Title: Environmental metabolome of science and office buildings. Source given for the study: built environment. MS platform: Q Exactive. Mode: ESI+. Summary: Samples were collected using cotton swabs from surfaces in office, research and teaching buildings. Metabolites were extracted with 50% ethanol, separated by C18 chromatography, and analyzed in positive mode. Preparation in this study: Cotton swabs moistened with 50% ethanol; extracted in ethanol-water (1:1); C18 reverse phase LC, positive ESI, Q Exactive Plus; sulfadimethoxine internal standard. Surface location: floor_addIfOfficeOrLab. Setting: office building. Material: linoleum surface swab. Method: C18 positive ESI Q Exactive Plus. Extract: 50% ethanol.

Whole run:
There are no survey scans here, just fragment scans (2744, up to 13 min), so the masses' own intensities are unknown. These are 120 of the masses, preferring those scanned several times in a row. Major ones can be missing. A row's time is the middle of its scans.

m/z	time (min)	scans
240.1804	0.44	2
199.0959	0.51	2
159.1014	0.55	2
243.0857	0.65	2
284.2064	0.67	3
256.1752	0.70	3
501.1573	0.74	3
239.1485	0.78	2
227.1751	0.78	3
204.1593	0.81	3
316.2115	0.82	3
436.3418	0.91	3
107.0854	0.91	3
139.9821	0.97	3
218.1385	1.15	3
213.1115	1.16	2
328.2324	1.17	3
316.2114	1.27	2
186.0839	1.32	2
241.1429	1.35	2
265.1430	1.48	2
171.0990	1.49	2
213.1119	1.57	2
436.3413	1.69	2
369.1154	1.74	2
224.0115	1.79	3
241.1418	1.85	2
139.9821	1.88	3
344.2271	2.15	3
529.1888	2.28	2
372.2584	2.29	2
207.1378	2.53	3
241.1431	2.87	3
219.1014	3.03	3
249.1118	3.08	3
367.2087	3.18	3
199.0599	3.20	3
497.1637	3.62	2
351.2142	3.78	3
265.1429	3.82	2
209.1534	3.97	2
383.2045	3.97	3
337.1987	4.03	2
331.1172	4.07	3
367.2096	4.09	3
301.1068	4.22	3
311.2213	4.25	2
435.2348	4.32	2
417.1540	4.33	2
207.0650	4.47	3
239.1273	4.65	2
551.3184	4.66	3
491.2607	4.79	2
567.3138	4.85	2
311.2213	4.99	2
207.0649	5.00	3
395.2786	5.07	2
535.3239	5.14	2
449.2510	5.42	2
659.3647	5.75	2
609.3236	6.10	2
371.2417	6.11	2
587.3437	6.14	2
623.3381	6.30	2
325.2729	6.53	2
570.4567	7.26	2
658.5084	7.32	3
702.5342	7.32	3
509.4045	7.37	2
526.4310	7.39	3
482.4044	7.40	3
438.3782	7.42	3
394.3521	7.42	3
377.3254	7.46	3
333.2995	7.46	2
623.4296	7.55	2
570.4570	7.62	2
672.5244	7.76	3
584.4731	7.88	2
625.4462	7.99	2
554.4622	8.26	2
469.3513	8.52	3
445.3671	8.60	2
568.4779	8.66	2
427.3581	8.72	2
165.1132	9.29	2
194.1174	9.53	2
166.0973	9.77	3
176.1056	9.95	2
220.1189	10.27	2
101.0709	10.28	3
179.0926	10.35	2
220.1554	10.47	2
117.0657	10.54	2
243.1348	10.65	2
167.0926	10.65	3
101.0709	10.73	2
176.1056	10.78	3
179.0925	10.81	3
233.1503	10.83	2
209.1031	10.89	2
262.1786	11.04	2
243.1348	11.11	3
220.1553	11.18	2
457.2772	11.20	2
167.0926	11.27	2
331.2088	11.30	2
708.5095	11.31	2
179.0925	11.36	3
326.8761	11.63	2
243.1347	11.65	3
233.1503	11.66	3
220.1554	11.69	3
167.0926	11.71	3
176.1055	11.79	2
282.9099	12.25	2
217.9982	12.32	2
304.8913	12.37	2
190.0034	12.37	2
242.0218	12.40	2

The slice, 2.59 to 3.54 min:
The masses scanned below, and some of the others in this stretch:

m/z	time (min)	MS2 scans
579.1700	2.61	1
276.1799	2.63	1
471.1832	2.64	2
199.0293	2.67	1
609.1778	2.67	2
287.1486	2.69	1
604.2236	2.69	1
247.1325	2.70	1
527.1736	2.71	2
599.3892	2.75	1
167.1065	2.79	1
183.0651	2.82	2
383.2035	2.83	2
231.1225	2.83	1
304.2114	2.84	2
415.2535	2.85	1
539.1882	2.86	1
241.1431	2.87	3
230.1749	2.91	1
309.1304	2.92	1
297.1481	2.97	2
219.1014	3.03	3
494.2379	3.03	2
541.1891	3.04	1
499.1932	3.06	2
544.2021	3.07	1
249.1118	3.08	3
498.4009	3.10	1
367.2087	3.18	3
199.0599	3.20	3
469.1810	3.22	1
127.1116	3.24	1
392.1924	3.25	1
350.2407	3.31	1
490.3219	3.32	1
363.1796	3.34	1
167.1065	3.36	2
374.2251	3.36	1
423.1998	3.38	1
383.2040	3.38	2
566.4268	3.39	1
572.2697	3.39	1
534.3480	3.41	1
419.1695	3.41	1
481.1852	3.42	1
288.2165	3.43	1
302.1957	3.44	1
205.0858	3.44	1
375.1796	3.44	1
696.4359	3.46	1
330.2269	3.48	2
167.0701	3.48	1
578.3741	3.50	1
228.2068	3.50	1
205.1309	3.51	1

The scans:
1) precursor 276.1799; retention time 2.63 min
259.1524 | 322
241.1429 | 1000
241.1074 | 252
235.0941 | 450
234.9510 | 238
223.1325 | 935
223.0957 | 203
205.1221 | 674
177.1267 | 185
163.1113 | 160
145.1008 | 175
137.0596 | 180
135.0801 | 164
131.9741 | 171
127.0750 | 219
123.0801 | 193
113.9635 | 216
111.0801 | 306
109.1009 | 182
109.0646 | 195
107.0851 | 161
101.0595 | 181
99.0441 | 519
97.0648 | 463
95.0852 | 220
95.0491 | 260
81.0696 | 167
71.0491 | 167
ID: Ion C13H26NO5+, likely [M+NH4]+ of C13H22O5; structure open.
Peaks: 71.0491 = C4H7O+; 81.0696 = C6H9+; 95.0491 = C6H7O+; 95.0852 = C7H11+; 97.0648 = C6H9O+; 99.0441 = C5H7O2+; 101.0595 = C5H9O2+; 107.0851 = C8H11+; 109.0646 = C7H9O+; 109.1009 = C8H13+; 111.0801 = C7H11O+; 123.0801 = C8H11O+; 127.0750 = C7H11O2+; 135.0801 = C9H11O+; 137.0596 = C8H9O2+; 145.1008 = C11H13+; 163.1113 = C11H15O+; 177.1267 = C12H17O+; 205.1221 = C13H17O2+; 223.1325 = C13H19O3+; 241.1429 = C13H21O4+

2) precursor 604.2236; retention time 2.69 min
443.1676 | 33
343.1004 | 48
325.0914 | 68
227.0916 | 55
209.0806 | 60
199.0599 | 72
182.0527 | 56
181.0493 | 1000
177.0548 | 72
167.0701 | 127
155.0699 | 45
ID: Ion C26H38NO15+, likely [M+NH4]+ of C26H34O15; structure open. Likely class: Tannins.
Peaks: 155.0699 = C8H11O3+; 167.0701 = C9H11O3+; 177.0548 = C10H9O3+; 181.0493 = C9H9O4+; 199.0599 = C9H11O5+; 209.0806 = C11H13O4+; 227.0916 = C11H15O5+; 325.0914 = C15H17O8+
Possible structures for C26H34O15 [M+NH4]+ (probability): COc1cc(C(=O)OCC2OC(OC(CO)C(O)c3cc(OC)c(O)c(OC)c3)C(O)C(O)C2O)cc(OC)c1O (45%); COc1cc(C(=O)OCC2OC(Oc3c(OC)cc(C(O)C(O)CO)cc3OC)C(O)C(O)C2O)cc(OC)c1O (in silico) (10%); none of these (45%)

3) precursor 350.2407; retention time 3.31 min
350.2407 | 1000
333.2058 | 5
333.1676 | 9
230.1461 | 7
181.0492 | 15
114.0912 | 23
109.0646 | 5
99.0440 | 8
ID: Ion C17H33N3NaO3+, likely [M+Na]+ of C17H33N3O3; structure open. Likely class: Fatty Acyls. This ion alone may not settle the call.
Peaks: 99.0440 = C5H7O2+; 109.0646 = C7H9O+; 114.0912 = C6H12NO+; 350.2407 = precursor

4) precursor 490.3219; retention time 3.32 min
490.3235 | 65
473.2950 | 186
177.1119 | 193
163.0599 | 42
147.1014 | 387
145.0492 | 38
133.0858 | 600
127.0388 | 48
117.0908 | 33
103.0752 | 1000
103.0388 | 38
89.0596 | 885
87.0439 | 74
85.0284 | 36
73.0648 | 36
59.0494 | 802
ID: [M+NH4]+ of C21H44O11, probably COCCOCCOCCOCCOCCOCCOCCOCCOCCOCCO.
Peaks: 59.0494 = C3H7O+; 87.0439 = C4H7O2+; 89.0596 = C4H9O2+; 103.0752 = C5H11O2+ (piece *CCOCCOC); 127.0388 = C6H7O3+; 133.0858 = C6H13O3+; 147.1014 = C7H15O3+ (piece *CCOCCOCCOC); 163.0599 = C6H11O5+; 177.1119 = C8H17O4+; 473.2950 = C21H45O11+; 490.3235 = precursor
Possible structures for C21H44O11 [M+NH4]+ (probability): COCCOCCOCCOCCOCCOCCOCCOCCOCCOCCO (73%); none of these (27%)

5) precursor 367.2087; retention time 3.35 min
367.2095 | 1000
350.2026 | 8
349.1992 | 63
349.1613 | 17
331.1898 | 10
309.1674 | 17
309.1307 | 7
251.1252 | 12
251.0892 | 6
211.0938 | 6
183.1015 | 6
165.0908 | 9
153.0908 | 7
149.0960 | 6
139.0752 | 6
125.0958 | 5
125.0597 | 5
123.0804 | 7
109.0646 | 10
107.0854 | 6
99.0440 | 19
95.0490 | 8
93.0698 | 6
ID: Ion C18H32NaO6+, likely [M+Na]+ of C18H32O6; structure open.
Peaks: 93.0698 = C7H9+; 95.0490 = C6H7O+; 99.0440 = C5H7O2+; 107.0854 = C8H11+; 109.0646 = C7H9O+; 123.0804 = C8H11O+; 125.0597 = C7H9O2+; 125.0958 = C8H13O+; 139.0752 = C8H11O2+; 149.0960 = C10H13O+; 153.0908 = C9H13O2+; 165.0908 = C10H13O2+; 183.1015 = C10H15O3+; 211.0938 = C9H16NaO4+; 251.0892 = C11H16NaO5+; 251.1252 = C12H20NaO4+; 309.1307 = C14H22NaO6+; 309.1674 = C15H26NaO5+; 349.1992 = C18H30NaO5+; 367.2095 = precursor
Possible structures for C18H32O6 [M+Na]+ (probability): delta14-9-PhytoF, CCC(O)C=CC(O)C1CC(O)C(CCCCCCCC(=O)O)O1 (9%); delta10-13-PhytoF, CCC1OC(C(O)C=CC(O)CCCCCCCC(=O)O)CC1O (5%); FA 18:2+4O, CCC(O)C1CC(O)C(C=CC(O)CCCCCCCC(=O)O)O1 (4%); delta14-10-PhytoF, CCC(O)C=CC1OC(C(O)CCCCCCCC(=O)O)CC1O (3%); none of these (79%)

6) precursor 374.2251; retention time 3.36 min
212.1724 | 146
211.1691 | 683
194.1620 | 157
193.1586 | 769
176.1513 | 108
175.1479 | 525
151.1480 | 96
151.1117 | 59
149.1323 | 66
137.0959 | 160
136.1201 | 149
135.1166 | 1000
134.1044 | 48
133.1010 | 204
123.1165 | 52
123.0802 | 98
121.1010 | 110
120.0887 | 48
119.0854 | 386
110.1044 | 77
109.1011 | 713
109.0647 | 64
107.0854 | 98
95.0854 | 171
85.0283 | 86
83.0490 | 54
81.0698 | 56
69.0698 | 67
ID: [M+H]+ of C19H32O7; a weak lead is CC1=C(CCC(C)OC2OC(CO)C(O)C(O)C2O)C(C)(C)CC(=O)C1 or something close to it. The selected precursor is its M+1 isotope peak.

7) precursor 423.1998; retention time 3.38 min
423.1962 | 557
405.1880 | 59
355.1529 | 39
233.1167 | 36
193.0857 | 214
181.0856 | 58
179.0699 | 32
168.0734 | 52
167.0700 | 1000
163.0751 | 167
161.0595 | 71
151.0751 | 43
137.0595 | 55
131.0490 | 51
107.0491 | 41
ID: Candidate ion formulas, none certain: C22H31O8+, score 0.80. Under C22H31O8+: assigned product ions: 193.0857 C11H13O3+, 181.0856 C10H13O3+, 167.0700 C9H11O3+, 163.0751 C10H11O2+, 161.0595 C10H9O2+, 151.0751 C9H11O2+, 137.0595 C8H9O2+, 131.0490 C9H7O+, 107.0491 C7H7O+.

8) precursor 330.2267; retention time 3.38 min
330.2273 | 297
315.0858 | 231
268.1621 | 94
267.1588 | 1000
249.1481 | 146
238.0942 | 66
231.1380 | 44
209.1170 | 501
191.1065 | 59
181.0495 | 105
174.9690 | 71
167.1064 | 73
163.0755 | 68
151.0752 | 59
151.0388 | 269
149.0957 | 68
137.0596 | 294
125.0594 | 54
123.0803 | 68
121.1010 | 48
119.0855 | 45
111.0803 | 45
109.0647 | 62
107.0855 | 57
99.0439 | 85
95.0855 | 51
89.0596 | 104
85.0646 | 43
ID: Ion C17H32NO5+, likely [M+NH4]+ of C17H28O5; structure open.
Peaks: 85.0646 = C5H9O+; 95.0855 = C7H11+; 99.0439 = C5H7O2+; 107.0855 = C8H11+; 109.0647 = C7H9O+; 111.0803 = C7H11O+; 119.0855 = C9H11+; 121.1010 = C9H13+; 123.0803 = C8H11O+; 125.0594 = C7H9O2+; 137.0596 = C8H9O2+; 149.0957 = C10H13O+; 151.0388 = C8H7O3+; 151.0752 = C9H11O2+; 163.0755 = C10H11O2+; 167.1064 = C10H15O2+; 181.0495 = C9H9O4+; 231.1380 = C15H19O2+; 249.1481 = C15H21O3+; 267.1588 = C15H23O4+; 330.2273 = precursor
Possible structures for C17H28O5 [M+NH4]+ (probability): Arteether, CCOC1OC2OC3(C)CCC4C(C)CCC(C1C)C24OO3 (23%); none of these (77%)

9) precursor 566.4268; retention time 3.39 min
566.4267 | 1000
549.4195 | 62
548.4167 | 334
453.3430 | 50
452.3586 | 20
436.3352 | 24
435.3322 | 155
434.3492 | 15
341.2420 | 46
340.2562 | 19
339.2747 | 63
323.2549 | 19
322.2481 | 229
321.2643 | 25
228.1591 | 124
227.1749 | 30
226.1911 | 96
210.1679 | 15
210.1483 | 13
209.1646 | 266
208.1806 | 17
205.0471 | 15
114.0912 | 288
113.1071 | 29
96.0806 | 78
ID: [M+H]+ of C30H55N5O5; best candidate, uncertain: O=C1CCCCCNC(=O)CCCCCNC(=O)CCCCCNC(=O)CCCCCNC(=O)CCCCCN1.
Peaks: 96.0806 = C6H10N+; 113.1071 = C6H13N2+; 114.0912 = C6H12NO+; 208.1806 = C12H22N3+; 209.1646 = C12H21N2O+; 226.1911 = C12H24N3O+; 227.1749 = C12H23N2O2+; 228.1591 = C12H22NO3+; 321.2643 = C18H33N4O+; 322.2481 = C18H32N3O2+; 339.2747 = C18H35N4O2+; 434.3492 = C24H44N5O2+; 435.3322 = C24H43N4O3+; 452.3586 = C24H46N5O3+; 453.3430 = C24H45N4O4+; 548.4167 = C30H54N5O4+; 566.4267 = precursor
Possible structures for C30H55N5O5 [M+H]+ (probability): O=C1CCCCCNC(=O)CCCCCNC(=O)CCCCCNC(=O)CCCCCNC(=O)CCCCCN1 (58%); none of these (42%)

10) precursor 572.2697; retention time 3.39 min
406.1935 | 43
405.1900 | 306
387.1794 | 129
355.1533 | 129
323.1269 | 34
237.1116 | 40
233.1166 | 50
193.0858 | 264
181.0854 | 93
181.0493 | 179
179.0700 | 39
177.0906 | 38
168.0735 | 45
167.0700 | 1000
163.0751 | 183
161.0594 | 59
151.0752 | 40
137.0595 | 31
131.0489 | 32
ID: [M+NH4]+ of C27H38O12; a weak lead is Ssioriside, COc1cc(CC(CO)C(COC2OCC(O)C(O)C2O)Cc2cc(OC)c(O)c(OC)c2)cc(OC)c1O or something close to it.
Peaks: 161.0594 = C10H9O2+; 163.0751 = C10H11O2+; 167.0700 = C9H11O3+; 181.0493 = C9H9O4+; 181.0854 = C10H13O3+; 193.0858 = C11H13O3+; 233.1166 = C14H17O3+; 405.1900 = C22H29O7+

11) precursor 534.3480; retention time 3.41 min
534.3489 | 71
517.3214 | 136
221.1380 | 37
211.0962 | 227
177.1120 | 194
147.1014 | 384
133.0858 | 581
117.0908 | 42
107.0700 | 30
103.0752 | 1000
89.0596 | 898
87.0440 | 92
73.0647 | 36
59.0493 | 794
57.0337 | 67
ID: [M+NH4]+ of C23H48O12, probably COCCOCCOCCOCCOCCOCCOCCOCCOCCOCCOCCO.
Peaks: 57.0337 = C3H5O+; 59.0493 = C3H7O+; 87.0440 = C4H7O2+; 89.0596 = C4H9O2+; 103.0752 = C5H11O2+ (piece *CCOCCOC); 117.0908 = C6H13O2+; 133.0858 = C6H13O3+; 147.1014 = C7H15O3+ (piece *CCOCCOCCOC); 177.1120 = C8H17O4+; 211.0962 = C11H15O4+; 517.3214 = C23H49O12+; 534.3489 = precursor
Possible structures for C23H48O12 [M+NH4]+ (probability): COCCOCCOCCOCCOCCOCCOCCOCCOCCOCCOCCO (72%); none of these (28%)

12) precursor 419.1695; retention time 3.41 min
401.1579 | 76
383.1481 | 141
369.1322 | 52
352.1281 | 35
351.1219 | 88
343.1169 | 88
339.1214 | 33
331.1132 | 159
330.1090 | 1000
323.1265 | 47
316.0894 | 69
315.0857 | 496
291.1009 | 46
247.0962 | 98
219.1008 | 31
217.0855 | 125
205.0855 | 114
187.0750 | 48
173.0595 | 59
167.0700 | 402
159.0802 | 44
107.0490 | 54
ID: [M+H]+ of C22H26O8; probably syringaresinol, COc1cc(C2OCC3C(c4cc(OC)c(O)c(OC)c4)OCC23)cc(OC)c1O or a near isomer.
Peaks: 107.0490 = C7H7O+; 159.0802 = C11H11O+; 167.0700 = C9H11O3+; 173.0595 = C11H9O2+; 187.0750 = C12H11O2+; 205.0855 = C12H13O3+; 217.0855 = C13H13O3+; 247.0962 = C14H15O4+; 291.1009 = C19H15O3+; 315.0857 = C17H15O6+; 323.1265 = C20H19O4+; 330.1090 = C18H18O6+•; 343.1169 = C19H19O6+; 351.1219 = C21H19O5+; 369.1322 = C21H21O6+; 383.1481 = C22H23O6+; 401.1579 = C22H25O7+
Possible structures for C22H26O8 [M+H]+ (probability): syringaresinol, COc1cc(C2OCC3C(c4cc(OC)c(O)c(OC)c4)OCC23)cc(OC)c1O (43%); none of these (57%)

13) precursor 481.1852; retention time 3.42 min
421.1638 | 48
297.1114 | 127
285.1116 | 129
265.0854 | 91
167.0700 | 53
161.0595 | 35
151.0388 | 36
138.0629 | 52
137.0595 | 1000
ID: Ion C27H29O8+, likely [M+H]+ of C27H28O8; structure open.
Peaks: 137.0595 = C8H9O2+; 167.0700 = C9H11O3+; 265.0854 = C17H13O3+; 285.1116 = C17H17O4+; 297.1114 = C18H17O4+; 421.1638 = C25H25O6+

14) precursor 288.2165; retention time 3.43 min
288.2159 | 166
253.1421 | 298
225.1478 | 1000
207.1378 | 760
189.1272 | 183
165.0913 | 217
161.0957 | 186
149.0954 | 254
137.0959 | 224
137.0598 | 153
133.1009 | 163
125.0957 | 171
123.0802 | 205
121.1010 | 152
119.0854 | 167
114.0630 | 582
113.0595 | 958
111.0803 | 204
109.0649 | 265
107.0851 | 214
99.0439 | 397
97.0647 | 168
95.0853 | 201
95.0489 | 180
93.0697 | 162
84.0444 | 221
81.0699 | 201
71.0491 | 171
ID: Best ion formula, uncertain: C15H30NO4+.
Peaks: 71.0491 = C4H7O+; 81.0699 = C6H9+; 93.0697 = C7H9+; 95.0489 = C6H7O+; 95.0853 = C7H11+; 97.0647 = C6H9O+; 99.0439 = C5H7O2+; 107.0851 = C8H11+; 109.0649 = C7H9O+; 111.0803 = C7H11O+; 113.0595 = C6H9O2+; 119.0854 = C9H11+; 121.1010 = C9H13+; 123.0802 = C8H11O+; 125.0957 = C8H13O+; 133.1009 = C10H13+; 137.0598 = C8H9O2+; 137.0959 = C9H13O+; 149.0954 = C10H13O+; 189.1272 = C13H17O+; 207.1378 = C13H19O2+; 225.1478 = C13H21O3+; 288.2159 = precursor

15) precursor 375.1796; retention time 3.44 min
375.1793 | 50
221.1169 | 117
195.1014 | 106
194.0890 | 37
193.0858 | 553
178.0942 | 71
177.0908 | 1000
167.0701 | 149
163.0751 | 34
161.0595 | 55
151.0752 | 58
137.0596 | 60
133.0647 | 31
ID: Ion C21H27O6+, likely [M+H]+ of C21H26O6; structure open.
Peaks: 137.0596 = C8H9O2+; 151.0752 = C9H11O2+; 161.0595 = C10H9O2+; 167.0701 = C9H11O3+; 177.0908 = C11H13O2+; 193.0858 = C11H13O3+; 195.1014 = C11H15O3+; 221.1169 = C13H17O3+; 375.1793 = precursor
Possible structures for C21H26O6 [M+H]+ (probability): Hexahydrocurcumin, COc1cc(CCC(=O)CC(O)CCc2ccc(O)c(OC)c2)ccc1O (5%); CC=Cc1cc(OC)c(O)c(C(CO)Cc2cc(OC)c(O)c(OC)c2)c1 (4%); COc1cc(C2Oc3c(OC)cc(CCCO)cc3C2C)cc(OC)c1O (in silico) (4%); none of these (87%)

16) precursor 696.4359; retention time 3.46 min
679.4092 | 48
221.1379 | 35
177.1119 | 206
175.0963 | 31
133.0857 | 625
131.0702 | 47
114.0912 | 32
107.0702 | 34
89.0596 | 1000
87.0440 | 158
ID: [M+NH4]+ of C30H62O16, probably HO-PEG15-OH, OCCOCCOCCOCCOCCOCCOCCOCCOCCOCCOCCOCCOCCOCCOCCO.
Peaks: 87.0440 = C4H7O2+; 89.0596 = C4H9O2+ (piece *CCOCCO); 131.0702 = C6H11O3+; 133.0857 = C6H13O3+ (piece *CCOCCOCCO); 177.1119 = C8H17O4+ (piece *CCOCCOCCOCCO); 679.4092 = C30H63O16+
Possible structures for C30H62O16 [M+NH4]+ (probability): HO-PEG15-OH, OCCOCCOCCOCCOCCOCCOCCOCCOCCOCCOCCOCCOCCOCCOCCO (89%); none of these (11%)

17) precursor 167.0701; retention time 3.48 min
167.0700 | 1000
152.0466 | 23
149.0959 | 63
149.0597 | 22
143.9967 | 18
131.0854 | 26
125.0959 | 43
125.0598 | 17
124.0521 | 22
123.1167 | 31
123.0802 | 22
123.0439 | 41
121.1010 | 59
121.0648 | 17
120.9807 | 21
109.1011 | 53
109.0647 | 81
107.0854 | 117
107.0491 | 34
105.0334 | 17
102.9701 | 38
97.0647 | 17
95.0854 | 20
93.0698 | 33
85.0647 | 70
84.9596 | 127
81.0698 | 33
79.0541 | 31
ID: Ion C9H11O3+, likely [M+H]+ of C9H10O3; structure open.
Peaks: 79.0541 = C6H7+; 81.0698 = C6H9+; 85.0647 = C5H9O+; 93.0698 = C7H9+; 95.0854 = C7H11+; 97.0647 = C6H9O+; 105.0334 = C7H5O+; 107.0491 = C7H7O+; 109.0647 = C7H9O+; 121.0648 = C8H9O+; 123.0439 = C7H7O2+; 123.0802 = C8H11O+; 124.0521 = C7H8O2+•; 125.0598 = C7H9O2+; 149.0597 = C9H9O2+; 152.0466 = C8H8O3+•; 167.0700 = precursor

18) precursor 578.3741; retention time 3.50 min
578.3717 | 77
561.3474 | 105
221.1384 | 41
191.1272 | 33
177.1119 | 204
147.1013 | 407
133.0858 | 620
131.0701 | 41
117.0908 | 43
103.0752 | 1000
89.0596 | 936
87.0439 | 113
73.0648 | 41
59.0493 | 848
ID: [M+NH4]+ of C25H52O13, probably COCCOCCOCCOCCOCCOCCOCCOCCOCCOCCOCCOCCO.
Peaks: 59.0493 = C3H7O+; 73.0648 = C4H9O+; 87.0439 = C4H7O2+; 89.0596 = C4H9O2+; 103.0752 = C5H11O2+ (piece *CCOCCOC); 117.0908 = C6H13O2+; 131.0701 = C6H11O3+; 133.0858 = C6H13O3+; 147.1013 = C7H15O3+ (piece *CCOCCOCCOC); 177.1119 = C8H17O4+; 221.1384 = C10H21O5+; 561.3474 = C25H53O13+; 578.3717 = precursor
Possible structures for C25H52O13 [M+NH4]+ (probability): COCCOCCOCCOCCOCCOCCOCCOCCOCCOCCOCCOCCO (73%); none of these (27%)

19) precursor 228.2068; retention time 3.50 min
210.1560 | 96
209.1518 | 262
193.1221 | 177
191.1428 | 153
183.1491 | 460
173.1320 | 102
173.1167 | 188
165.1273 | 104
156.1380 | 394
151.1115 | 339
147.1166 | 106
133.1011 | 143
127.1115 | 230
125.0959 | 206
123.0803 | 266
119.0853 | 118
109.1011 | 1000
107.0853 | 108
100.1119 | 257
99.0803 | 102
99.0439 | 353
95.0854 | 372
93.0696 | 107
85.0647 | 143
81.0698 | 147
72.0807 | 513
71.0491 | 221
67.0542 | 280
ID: Best ion formula, uncertain: C12H26N3O+. The call may need more than this one scan.
Peaks: 67.0542 = C5H7+; 71.0491 = C4H7O+; 72.0807 = C4H10N+; 81.0698 = C6H9+; 85.0647 = C5H9O+; 93.0696 = C7H9+; 95.0854 = C7H11+; 99.0803 = C6H11O+; 100.1119 = C6H14N+; 107.0853 = C8H11+; 109.1011 = C8H13+; 119.0853 = C9H11+; 123.0803 = C8H11O+; 125.0959 = C8H13O+; 127.1115 = C8H15O+; 156.1380 = C9H18NO+; 183.1491 = C10H19N2O+

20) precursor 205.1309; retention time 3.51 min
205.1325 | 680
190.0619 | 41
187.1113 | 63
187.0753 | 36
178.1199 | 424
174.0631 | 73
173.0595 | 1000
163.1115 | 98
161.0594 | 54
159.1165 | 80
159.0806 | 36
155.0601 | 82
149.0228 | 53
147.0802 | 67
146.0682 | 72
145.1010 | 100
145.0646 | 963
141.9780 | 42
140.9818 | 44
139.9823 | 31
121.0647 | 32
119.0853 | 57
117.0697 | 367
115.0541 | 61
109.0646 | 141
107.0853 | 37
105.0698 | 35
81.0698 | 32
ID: Mass differences fit HCN to 178.1199. Low-mass fragments fit 109.0646 C7H9O+.

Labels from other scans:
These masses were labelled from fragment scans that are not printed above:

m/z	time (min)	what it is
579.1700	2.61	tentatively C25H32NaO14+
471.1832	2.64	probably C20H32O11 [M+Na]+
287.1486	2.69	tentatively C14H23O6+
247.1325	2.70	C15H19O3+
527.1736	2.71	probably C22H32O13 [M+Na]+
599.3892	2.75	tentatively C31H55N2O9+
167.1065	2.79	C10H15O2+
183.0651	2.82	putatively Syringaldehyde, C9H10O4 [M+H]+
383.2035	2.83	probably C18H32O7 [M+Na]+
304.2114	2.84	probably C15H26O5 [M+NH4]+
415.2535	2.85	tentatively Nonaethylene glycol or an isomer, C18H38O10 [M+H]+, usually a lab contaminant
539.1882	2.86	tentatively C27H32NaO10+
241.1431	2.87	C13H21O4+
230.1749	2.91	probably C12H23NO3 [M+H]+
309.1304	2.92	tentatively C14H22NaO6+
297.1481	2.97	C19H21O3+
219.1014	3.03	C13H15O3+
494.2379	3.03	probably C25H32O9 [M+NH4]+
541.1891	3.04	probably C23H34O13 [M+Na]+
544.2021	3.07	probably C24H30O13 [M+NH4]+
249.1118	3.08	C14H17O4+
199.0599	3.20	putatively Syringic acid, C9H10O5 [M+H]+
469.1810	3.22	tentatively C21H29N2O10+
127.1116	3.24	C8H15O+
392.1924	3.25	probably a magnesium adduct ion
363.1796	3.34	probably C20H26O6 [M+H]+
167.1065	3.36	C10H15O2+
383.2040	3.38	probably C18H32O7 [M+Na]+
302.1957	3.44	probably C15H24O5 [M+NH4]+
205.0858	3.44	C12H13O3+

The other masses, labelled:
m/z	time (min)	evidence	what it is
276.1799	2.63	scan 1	probably C13H22O5 [M+NH4]+
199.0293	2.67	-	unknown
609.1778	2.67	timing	probably [M+Na]+ of the molecule that gives 604.2236 (C26H34O15)
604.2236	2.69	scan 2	probably C26H34O15 [M+NH4]+
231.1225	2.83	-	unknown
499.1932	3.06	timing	probably [M+Na]+ of the molecule that gives 494.2379 (C25H32O9)
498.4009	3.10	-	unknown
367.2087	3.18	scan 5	probably C18H32O6 [M+Na]+
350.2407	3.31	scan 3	probably C17H33N3O3 [M+Na]+
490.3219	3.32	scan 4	likely COCCOCCOCCOCCOCCOCCOCCOCCOCCOCCO, C21H44O11 [M+NH4]+, usually a lab contaminant
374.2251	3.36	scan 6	perhaps an isotope peak of C19H33O7+
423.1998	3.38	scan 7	unknown
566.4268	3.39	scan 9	tentatively O=C1CCCCCNC(=O)CCCCCNC(=O)CCCCCNC(=O)CCCCCNC(=O)CCCCCN1, C30H55N5O5 [M+H]+, usually a lab contaminant
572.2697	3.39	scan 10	tentatively Ssioriside or an isomer, C27H38O12 [M+NH4]+
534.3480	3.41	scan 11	likely COCCOCCOCCOCCOCCOCCOCCOCCOCCOCCOCCO, C23H48O12 [M+NH4]+, usually a lab contaminant
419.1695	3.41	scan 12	likely syringaresinol or an isomer, C22H26O8 [M+H]+
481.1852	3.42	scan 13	probably C27H28O8 [M+H]+
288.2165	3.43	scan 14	tentatively C15H30NO4+
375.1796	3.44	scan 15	probably C21H26O6 [M+H]+
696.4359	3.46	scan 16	likely HO-PEG15-OH, C30H62O16 [M+NH4]+, usually a lab contaminant
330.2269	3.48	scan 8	probably C17H28O5 [M+NH4]+
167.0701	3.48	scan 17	probably C9H10O3 [M+H]+
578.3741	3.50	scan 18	likely COCCOCCOCCOCCOCCOCCOCCOCCOCCOCCOCCOCCO, C25H52O13 [M+NH4]+, usually a lab contaminant
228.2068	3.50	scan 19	tentatively C12H26N3O+
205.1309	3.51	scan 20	unknown

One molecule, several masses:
- At 2.69 min, 2 masses probably come from one molecule, C26H34O15: 604.2236 [M+NH4]+ and 609.1778 [M+Na]+.
- At 3.03 min, 2 masses probably come from one molecule, C25H32O9: 494.2379 [M+NH4]+ and 499.1932 [M+Na]+.